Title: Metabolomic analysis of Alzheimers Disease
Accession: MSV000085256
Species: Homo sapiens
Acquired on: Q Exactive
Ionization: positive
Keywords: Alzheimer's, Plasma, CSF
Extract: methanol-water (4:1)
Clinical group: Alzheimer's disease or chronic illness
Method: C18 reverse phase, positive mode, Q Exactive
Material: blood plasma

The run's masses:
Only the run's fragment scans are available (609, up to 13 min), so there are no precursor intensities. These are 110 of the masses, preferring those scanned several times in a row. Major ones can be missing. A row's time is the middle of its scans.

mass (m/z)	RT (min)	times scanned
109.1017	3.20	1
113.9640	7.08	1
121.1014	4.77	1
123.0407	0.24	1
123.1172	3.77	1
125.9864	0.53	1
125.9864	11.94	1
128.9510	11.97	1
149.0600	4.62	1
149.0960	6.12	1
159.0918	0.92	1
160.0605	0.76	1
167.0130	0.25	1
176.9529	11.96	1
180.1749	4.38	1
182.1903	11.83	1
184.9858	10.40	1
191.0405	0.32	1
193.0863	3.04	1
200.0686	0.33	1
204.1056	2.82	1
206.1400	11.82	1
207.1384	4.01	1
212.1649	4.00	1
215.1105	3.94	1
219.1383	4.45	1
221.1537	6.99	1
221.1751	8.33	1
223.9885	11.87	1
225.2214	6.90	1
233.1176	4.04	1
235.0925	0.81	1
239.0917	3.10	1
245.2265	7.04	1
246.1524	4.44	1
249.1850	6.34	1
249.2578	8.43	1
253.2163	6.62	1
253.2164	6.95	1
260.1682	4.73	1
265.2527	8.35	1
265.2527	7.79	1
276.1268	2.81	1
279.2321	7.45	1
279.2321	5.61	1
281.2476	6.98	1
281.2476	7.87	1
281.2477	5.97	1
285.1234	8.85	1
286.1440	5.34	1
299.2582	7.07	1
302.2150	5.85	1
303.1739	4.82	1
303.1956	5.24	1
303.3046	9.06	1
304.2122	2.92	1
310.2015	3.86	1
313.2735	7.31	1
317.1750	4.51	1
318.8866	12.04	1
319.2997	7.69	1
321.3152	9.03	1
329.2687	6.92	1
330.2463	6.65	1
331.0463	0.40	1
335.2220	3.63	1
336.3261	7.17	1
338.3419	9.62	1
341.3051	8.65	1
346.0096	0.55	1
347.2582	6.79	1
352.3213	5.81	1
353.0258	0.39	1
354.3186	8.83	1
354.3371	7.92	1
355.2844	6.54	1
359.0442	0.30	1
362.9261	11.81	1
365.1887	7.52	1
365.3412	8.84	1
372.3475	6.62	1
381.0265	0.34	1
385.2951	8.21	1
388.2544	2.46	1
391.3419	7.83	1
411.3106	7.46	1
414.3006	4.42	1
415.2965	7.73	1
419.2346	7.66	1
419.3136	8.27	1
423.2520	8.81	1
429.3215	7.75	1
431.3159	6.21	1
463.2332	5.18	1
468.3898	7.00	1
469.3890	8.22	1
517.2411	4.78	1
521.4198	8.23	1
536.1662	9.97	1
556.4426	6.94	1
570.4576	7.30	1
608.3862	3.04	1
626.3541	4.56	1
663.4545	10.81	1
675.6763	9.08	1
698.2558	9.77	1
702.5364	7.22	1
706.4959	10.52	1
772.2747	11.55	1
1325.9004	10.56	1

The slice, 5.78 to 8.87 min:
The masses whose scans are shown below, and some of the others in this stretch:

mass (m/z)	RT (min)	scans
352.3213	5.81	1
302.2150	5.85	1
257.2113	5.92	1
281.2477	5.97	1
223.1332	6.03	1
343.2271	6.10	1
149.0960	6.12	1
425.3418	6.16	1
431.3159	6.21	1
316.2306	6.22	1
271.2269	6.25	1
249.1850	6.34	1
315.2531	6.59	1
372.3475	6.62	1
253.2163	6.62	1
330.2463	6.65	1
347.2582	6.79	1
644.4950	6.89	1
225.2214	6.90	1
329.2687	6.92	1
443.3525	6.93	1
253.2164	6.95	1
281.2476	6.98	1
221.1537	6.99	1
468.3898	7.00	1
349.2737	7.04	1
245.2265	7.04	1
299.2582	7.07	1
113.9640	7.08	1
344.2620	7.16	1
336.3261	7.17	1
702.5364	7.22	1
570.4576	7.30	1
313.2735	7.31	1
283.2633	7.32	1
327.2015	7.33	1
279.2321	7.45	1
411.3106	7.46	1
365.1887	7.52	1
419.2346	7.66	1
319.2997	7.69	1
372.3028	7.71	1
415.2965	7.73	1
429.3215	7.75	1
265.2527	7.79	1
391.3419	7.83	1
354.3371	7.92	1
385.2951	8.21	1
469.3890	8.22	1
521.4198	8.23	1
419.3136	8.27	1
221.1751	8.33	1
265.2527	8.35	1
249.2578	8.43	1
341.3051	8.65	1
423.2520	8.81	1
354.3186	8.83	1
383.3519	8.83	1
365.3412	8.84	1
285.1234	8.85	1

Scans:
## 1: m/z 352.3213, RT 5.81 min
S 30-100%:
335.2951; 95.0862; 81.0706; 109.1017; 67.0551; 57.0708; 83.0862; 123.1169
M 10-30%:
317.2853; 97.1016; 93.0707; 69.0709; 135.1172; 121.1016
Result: A weak lead: FA 22:3, C22H38O2, [M+NH4]+.
Annotated peaks: 57.0708: C4H9+; 67.0551: C5H7+; 69.0709: C5H9+; 81.0706: C6H9+; 83.0862: C6H11+; 93.0707: C7H9+; 95.0862: C7H11+; 97.1016: C7H13+; 109.1017: C8H13+; 121.1016: C9H13+; 123.1169: C9H15+; 135.1172: C10H15+; 317.2853: C22H37O+; 335.2951: C22H39O2+

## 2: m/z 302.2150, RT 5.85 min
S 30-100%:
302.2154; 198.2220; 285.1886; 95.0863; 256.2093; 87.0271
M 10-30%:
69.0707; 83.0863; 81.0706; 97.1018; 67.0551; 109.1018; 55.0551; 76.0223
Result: Likely formula C16H31NO2S ([M+H]+, ion C16H32NO2S+). Likely class: Carboxylic acids and derivatives.
Annotated peaks: 55.0551: C4H7+; 67.0551: C5H7+; 69.0707: C5H9+; 76.0223: C2H6NS+; 81.0706: C6H9+; 83.0863: C6H11+; 87.0271: C4H7S+; 95.0863: C7H11+; 97.1018: C7H13+; 109.1018: C8H13+; 198.2220: C13H28N+; 256.2093: C15H30NS+; 285.1886: C16H29O2S+; 302.2154: precursor
Candidates for C16H31NO2S [M+H]+, with the chance of each: 2-dodecyl-1,3-thiazolidine-4-carboxylic acid, CCCCCCCCCCCCC1NC(C(=O)O)CS1, p=44%; CCCCCCCCCCC(C)C1NC(C(=O)O)CS1 (in silico), p=4%; other, p=52%

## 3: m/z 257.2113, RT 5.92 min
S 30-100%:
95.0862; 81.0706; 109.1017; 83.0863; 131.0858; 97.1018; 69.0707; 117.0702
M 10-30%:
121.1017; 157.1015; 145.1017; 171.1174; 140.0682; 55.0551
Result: Likely formula C15H28O3 ([M+H]+, ion C15H29O3+).
Annotated peaks: 55.0551: C4H7+; 69.0707: C5H9+; 81.0706: C6H9+; 83.0863: C6H11+; 95.0862: C7H11+; 97.1018: C7H13+; 109.1017: C8H13+; 117.0702: C9H9+; 121.1017: C9H13+; 131.0858: C10H11+

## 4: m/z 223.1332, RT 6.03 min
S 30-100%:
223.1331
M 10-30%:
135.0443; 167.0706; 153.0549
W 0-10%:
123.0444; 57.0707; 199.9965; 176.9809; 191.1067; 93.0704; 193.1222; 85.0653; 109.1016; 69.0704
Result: Composition C13H19O3+; not identified further.
Annotated peaks: 57.0707: C4H9+; 69.0704: C5H9+; 85.0653: C5H9O+; 93.0704: C7H9+; 109.1016: C8H13+; 123.0444: C7H7O2+; 135.0443: C8H7O2+; 153.0549: C8H9O3+; 167.0706: C9H11O3+; 191.1067: C12H15O2+; 193.1222: C12H17O2+; 223.1331: precursor

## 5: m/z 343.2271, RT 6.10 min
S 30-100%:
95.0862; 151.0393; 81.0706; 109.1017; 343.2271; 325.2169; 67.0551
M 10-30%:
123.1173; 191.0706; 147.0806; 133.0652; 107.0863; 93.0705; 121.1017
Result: C22H30O3, [M+H]+: 2-Hydroxy-6-[(8Z,11Z)-8,11,14-pentadecatrien-1-yl]benzoic acid or an isomer (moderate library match). C=CCC=CCC=CCCCCCCCc1cccc(O)c1C(=O)O Chain, branch and double-bond positions are not determined.
Annotated peaks: 81.0706: C6H9+; 93.0705: C7H9+; 95.0862: C7H11+; 107.0863: C8H11+; 109.1017: C8H13+; 121.1017: C9H13+; 123.1173: C9H15+; 133.0652: C9H9O+; 147.0806: C10H11O+; 151.0393: C8H7O3+; 191.0706: C11H11O3+; 325.2169: C22H29O2+; 343.2271: precursor

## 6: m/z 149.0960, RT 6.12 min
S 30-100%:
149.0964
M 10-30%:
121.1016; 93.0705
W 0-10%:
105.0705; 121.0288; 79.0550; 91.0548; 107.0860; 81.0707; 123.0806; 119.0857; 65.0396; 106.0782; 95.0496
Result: Composition C10H13O+; not identified further.
Annotated peaks: 65.0396: C5H5+; 79.0550: C6H7+; 81.0707: C6H9+; 91.0548: C7H7+; 93.0705: C7H9+; 95.0496: C6H7O+; 105.0705: C8H9+; 107.0860: C8H11+; 119.0857: C9H11+; 121.1016: C9H13+; 123.0806: C8H11O+; 149.0964: precursor

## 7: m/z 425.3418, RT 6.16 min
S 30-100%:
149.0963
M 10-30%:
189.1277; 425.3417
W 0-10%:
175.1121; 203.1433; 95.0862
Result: [M+H]+ of C29H44O2; best candidate, uncertain: alpha-Tocotrienol, CC(C)=CCCC(C)=CCCC(C)=CCCC1(C)CCc2c(C)c(O)c(C)c(C)c2O1. Likely class: Prenol lipids.
Annotated peaks: 95.0862: C7H11+; 149.0963: C10H13O+; 175.1121: C12H15O+; 189.1277: C13H17O+; 203.1433: C14H19O+; 425.3417: precursor
Candidates for C29H44O2 [M+H]+, with the chance of each: alpha-Tocotrienol, CC(C)=CCCC(C)=CCCC(C)=CCCC1(C)CCc2c(C)c(O)c(C)c(C)c2O1, p=63%; other, p=37%

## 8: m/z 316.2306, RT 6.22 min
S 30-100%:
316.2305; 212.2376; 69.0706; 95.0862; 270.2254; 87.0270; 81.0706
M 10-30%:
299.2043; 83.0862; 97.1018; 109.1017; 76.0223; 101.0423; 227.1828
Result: Likely formula C17H33NO2S ([M+H]+, ion C17H34NO2S+). Likely class: Carboxylic acids and derivatives.
Annotated peaks: 69.0706: C5H9+; 76.0223: C2H6NS+; 81.0706: C6H9+; 83.0862: C6H11+; 87.0270: C4H7S+; 95.0862: C7H11+; 97.1018: C7H13+; 101.0423: C5H9S+; 109.1017: C8H13+; 212.2376: C14H30N+; 227.1828: C14H27S+; 270.2254: C16H32NS+; 299.2043: C17H31O2S+; 316.2305: precursor
Candidates for C17H33NO2S [M+H]+, with the chance of each: 2-tridecyl-1,3-thiazolidine-4-carboxylic acid, CCCCCCCCCCCCCC1NC(C(=O)O)CS1, p=42%; other, p=58%

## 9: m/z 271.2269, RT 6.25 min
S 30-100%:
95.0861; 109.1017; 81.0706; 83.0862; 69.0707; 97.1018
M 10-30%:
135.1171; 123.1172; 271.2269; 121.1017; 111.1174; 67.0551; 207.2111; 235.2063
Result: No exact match. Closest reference: 8-hydroxy-8-(3-octyloxiran-2-yl)octanoic acid, CCCCCCCCC1OC1C(O)CCCCCCC(=O)O ([M+H]+ 315.2530), shifted by -44.0262 (-C2H4O). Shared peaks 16, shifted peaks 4. Likely C16H30O3, observed as [M+H]+. The formula is firmer than the structure.
Annotated peaks: 67.0551: C5H7+; 69.0707: C5H9+; 81.0706: C6H9+; 83.0862: C6H11+; 95.0861: C7H11+; 97.1018: C7H13+; 109.1017: C8H13+; 111.1174: C8H15+; 121.1017: C9H13+; 123.1172: C9H15+; 135.1171: C10H15+; 235.2063: C16H27O+; 271.2269: precursor

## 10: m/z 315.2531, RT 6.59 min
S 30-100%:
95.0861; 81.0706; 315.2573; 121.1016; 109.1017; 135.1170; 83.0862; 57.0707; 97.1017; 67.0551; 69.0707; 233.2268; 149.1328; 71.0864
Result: [M+H]+ of C18H34O4. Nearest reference: FA 18:1;O2; the fit is partial.
Annotated peaks: 57.0707: C4H9+; 67.0551: C5H7+; 69.0707: C5H9+; 71.0864: C5H11+; 81.0706: C6H9+; 83.0862: C6H11+; 95.0861: C7H11+; 97.1017: C7H13+; 109.1017: C8H13+; 121.1016: C9H13+; 135.1170: C10H15+; 149.1328: C11H17+; 315.2573: precursor

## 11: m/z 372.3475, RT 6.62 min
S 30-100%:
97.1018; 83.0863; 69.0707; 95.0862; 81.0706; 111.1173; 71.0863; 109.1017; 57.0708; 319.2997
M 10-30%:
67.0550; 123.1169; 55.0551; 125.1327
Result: Composition C22H46NO3+; not identified further.
Annotated peaks: 55.0551: C4H7+; 57.0708: C4H9+; 67.0550: C5H7+; 69.0707: C5H9+; 71.0863: C5H11+; 81.0706: C6H9+; 83.0863: C6H11+; 95.0862: C7H11+; 97.1018: C7H13+; 109.1017: C8H13+; 111.1173: C8H15+; 123.1169: C9H15+; 125.1327: C9H17+; 319.2997: C22H39O+

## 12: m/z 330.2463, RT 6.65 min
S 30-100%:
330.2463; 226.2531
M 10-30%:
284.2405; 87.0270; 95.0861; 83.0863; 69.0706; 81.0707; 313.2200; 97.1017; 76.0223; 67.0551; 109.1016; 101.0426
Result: Likely formula C18H35NO2S ([M+H]+, ion C18H36NO2S+).
Annotated peaks: 67.0551: C5H7+; 69.0706: C5H9+; 76.0223: C2H6NS+; 81.0707: C6H9+; 83.0863: C6H11+; 87.0270: C4H7S+; 95.0861: C7H11+; 97.1017: C7H13+; 101.0426: C5H9S+; 109.1016: C8H13+; 226.2531: C15H32N+; 313.2200: C18H33O2S+; 330.2463: precursor
Candidates for C18H35NO2S [M+H]+, with the chance of each: CCCCCCCCCCCCCCC1NC(C(=O)O)CS1 (in silico), p=21%; other, p=79%

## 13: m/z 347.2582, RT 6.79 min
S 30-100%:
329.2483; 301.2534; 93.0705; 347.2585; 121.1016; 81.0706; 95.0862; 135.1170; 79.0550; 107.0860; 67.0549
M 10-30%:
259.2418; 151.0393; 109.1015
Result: Composition C22H35O3+; not identified further.
Annotated peaks: 67.0549: C5H7+; 79.0550: C6H7+; 81.0706: C6H9+; 93.0705: C7H9+; 95.0862: C7H11+; 107.0860: C8H11+; 109.1015: C8H13+; 121.1016: C9H13+; 135.1170: C10H15+; 151.0393: C8H7O3+; 301.2534: C21H33O+; 329.2483: C22H33O2+; 347.2585: precursor

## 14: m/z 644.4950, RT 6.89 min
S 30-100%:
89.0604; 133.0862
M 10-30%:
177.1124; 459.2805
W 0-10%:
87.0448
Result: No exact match. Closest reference: Polidocanol, CCCCCCCCCCCCOCCOCCOCCOCCOCCOCCOCCOCCOCCO ([M+NH4]+ 600.4681), shifted by +44.0262 (+C2H4O). (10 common, 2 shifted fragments) That gives C32H66O11 ([M+NH4]+). The scaffold is a hypothesis.
Annotated peaks: 87.0448: C4H7O2+; 89.0604: C4H9O2+; 133.0862: C6H13O3+; 177.1124: C8H17O4+; 459.2805: C20H43O11+

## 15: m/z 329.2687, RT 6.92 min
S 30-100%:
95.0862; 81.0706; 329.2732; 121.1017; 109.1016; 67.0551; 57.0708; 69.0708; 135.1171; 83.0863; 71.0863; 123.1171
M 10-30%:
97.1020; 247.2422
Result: Lipid MG 16:1 (C19H36O4, [M+H]+); chains and positions are not fixed.
Annotated peaks: 57.0708: C4H9+; 67.0551: C5H7+; 69.0708: C5H9+; 71.0863: C5H11+; 81.0706: C6H9+; 83.0863: C6H11+; 95.0862: C7H11+; 97.1020: C7H13+; 109.1016: C8H13+; 121.1017: C9H13+; 123.1171: C9H15+; 135.1171: C10H15+; 247.2422: C18H31+; 329.2732: precursor

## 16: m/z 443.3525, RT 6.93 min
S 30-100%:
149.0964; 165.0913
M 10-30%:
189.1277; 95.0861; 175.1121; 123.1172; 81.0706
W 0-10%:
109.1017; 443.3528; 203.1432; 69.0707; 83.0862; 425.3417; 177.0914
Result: Composition C29H47O3+; not identified further.
Annotated peaks: 69.0707: C5H9+; 81.0706: C6H9+; 83.0862: C6H11+; 95.0861: C7H11+; 109.1017: C8H13+; 123.1172: C9H15+; 149.0964: C10H13O+; 165.0913: C10H13O2+; 175.1121: C12H15O+; 177.0914: C11H13O2+; 189.1277: C13H17O+; 203.1432: C14H19O+; 425.3417: C29H45O2+; 443.3528: precursor

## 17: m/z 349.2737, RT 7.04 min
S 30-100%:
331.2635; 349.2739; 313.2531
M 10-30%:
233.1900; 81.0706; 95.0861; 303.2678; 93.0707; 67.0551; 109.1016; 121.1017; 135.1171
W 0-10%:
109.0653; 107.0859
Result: Composition C22H37O3+; not identified further.
Annotated peaks: 67.0551: C5H7+; 81.0706: C6H9+; 93.0707: C7H9+; 95.0861: C7H11+; 107.0859: C8H11+; 109.0653: C7H9O+; 109.1016: C8H13+; 121.1017: C9H13+; 135.1171: C10H15+; 233.1900: C16H25O+; 313.2531: C22H33O+; 331.2635: C22H35O2+; 349.2739: precursor
Candidates for C22H38O4 [M+H-H2O]+, with the chance of each: 7-[2-(3-hydroxydec-1-enyl)-5-oxocyclopentyl]heptanoic acid, CCCCCCCC(O)C=CC1CCC(=O)C1CCCCCCC(=O)O, p=12%; CCCCCC(O)C=CC1CCC(=O)C1CCCCC(C)(C)CC(=O)O, p=8%; other, p=80%

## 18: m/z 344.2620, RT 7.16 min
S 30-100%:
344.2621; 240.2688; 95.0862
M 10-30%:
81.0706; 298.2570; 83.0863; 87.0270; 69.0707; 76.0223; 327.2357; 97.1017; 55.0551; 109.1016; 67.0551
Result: Likely formula C19H37NO2S ([M+H]+, ion C19H38NO2S+). Likely class: Carboxylic acids and derivatives.
Annotated peaks: 55.0551: C4H7+; 67.0551: C5H7+; 69.0707: C5H9+; 76.0223: C2H6NS+; 81.0706: C6H9+; 83.0863: C6H11+; 87.0270: C4H7S+; 95.0862: C7H11+; 97.1017: C7H13+; 109.1016: C8H13+; 240.2688: C16H34N+; 298.2570: C18H36NS+; 327.2357: C19H35O2S+; 344.2621: precursor
Candidates for C19H37NO2S [M+H]+, with the chance of each: CCCCCCCCCCCCCCCC1NC(C(=O)O)CS1 (in silico), p=21%; other, p=79%

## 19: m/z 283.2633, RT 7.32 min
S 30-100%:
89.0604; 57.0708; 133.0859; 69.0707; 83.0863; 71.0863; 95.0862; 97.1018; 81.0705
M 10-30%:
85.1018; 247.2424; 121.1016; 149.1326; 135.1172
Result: Composition C18H35O2+; not identified further.
Annotated peaks: 57.0708: C4H9+; 69.0707: C5H9+; 71.0863: C5H11+; 81.0705: C6H9+; 83.0863: C6H11+; 85.1018: C6H13+; 95.0862: C7H11+; 97.1018: C7H13+; 121.1016: C9H13+; 135.1172: C10H15+; 149.1326: C11H17+; 247.2424: C18H31+

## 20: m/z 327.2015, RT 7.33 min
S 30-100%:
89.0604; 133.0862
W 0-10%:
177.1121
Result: heptaethylene glycol, OCCOCCOCCOCCOCCOCCOCCO or a close isomer (C14H30O8, [M+H]+). Likely class: Organooxygen compounds.
Annotated peaks: 89.0604: C4H9O2+; 133.0862: C6H13O3+; 177.1121: C8H17O4+
Candidates for C14H30O8 [M+H]+, with the chance of each: heptaethylene glycol, OCCOCCOCCOCCOCCOCCOCCO, p=48%; other, p=52%

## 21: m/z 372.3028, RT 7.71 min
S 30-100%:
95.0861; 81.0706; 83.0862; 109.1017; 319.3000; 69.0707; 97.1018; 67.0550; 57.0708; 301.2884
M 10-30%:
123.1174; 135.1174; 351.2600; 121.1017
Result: Candidate ion formulas, none certain: C21H43NO2P+, score 0.09. Small ions: 135.1174 C10H15+, 123.1174 C9H15+, 121.1017 C9H13+, 109.1017 C8H13+, 97.1018 C7H13+, 95.0861 C7H11+, 83.0862 C6H11+, 81.0706 C6H9+, 69.0707 C5H9+, 67.0550 C5H7+.

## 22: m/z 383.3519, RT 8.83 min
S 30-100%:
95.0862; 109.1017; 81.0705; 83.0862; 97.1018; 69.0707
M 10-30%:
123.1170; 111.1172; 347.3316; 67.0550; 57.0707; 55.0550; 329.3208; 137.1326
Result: Likely formula C24H46O3 ([M+H]+, ion C24H47O3+).
Annotated peaks: 55.0550: C4H7+; 57.0707: C4H9+; 67.0550: C5H7+; 69.0707: C5H9+; 81.0705: C6H9+; 83.0862: C6H11+; 95.0862: C7H11+; 97.1018: C7H13+; 109.1017: C8H13+; 111.1172: C8H15+; 123.1170: C9H15+; 137.1326: C10H17+; 329.3208: C24H41+; 347.3316: C24H43O+

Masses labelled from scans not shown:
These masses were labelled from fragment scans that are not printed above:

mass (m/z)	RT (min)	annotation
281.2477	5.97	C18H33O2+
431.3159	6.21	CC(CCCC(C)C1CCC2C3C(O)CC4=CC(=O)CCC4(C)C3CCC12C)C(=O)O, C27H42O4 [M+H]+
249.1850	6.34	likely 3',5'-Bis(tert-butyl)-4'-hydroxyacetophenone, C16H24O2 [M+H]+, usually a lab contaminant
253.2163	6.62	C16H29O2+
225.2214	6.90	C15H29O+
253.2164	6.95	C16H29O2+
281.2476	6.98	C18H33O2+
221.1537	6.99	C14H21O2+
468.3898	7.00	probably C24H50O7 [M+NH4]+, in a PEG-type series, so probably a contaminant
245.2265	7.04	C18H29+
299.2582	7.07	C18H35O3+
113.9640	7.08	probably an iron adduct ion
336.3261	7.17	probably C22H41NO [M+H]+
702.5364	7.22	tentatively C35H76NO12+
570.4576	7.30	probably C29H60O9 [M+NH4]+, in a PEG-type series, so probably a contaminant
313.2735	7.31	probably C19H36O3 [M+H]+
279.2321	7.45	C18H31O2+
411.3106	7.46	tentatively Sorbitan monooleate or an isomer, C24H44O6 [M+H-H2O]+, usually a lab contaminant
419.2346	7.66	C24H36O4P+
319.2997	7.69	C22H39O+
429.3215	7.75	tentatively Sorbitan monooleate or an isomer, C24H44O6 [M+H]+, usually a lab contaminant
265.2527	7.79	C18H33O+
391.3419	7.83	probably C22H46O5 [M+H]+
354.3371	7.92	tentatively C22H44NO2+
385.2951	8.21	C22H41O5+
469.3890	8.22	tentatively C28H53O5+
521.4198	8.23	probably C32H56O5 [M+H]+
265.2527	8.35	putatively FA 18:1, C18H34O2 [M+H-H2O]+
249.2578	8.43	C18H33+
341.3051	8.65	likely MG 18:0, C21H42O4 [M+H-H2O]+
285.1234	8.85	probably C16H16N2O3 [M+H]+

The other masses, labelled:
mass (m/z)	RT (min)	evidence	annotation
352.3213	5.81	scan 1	tentatively FA 22:3, C22H38O2 [M+NH4]+
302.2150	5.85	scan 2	probably C16H31NO2S [M+H]+
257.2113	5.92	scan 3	probably C15H28O3 [M+H]+
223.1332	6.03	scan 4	C13H19O3+
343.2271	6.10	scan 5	tentatively 2-Hydroxy-6-[(8Z,11Z)-8,11,14-pentadecatrien-1-yl]benzoic acid or an isomer, C22H30O3 [M+H]+
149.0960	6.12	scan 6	C10H13O+
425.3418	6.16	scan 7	tentatively alpha-Tocotrienol, C29H44O2 [M+H]+
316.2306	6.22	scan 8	probably C17H33NO2S [M+H]+
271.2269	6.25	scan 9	probably C16H30O3 [M+H]+
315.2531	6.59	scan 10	tentatively FA 18:1;O2 or an isomer, C18H34O4 [M+H]+
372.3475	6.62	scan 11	C22H46NO3+
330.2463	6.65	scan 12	probably C18H35NO2S [M+H]+
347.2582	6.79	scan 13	C22H35O3+
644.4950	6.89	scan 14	probably C32H66O11 [M+NH4]+, in a PEG-type series, so probably a contaminant
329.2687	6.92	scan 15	MG 16:1, C19H36O4 [M+H]+
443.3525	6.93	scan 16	C29H47O3+
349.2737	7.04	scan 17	C22H37O3+
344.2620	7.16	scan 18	probably C19H37NO2S [M+H]+
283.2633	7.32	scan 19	C18H35O2+
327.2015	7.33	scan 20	heptaethylene glycol or an isomer, C14H30O8 [M+H]+, usually a lab contaminant
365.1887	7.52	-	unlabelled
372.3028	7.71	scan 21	unlabelled
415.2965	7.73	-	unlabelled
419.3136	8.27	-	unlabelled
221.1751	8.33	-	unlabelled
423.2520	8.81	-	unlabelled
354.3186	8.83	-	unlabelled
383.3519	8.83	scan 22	probably C24H46O3 [M+H]+
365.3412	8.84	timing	probably [M+H-H2O]+ of the molecule that gives 383.3519 (C24H46O3)

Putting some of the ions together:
- At 8.83 min, 2 masses probably come from one molecule, C24H46O3: 383.3519 [M+H]+ and 365.3412 [M+H-H2O]+.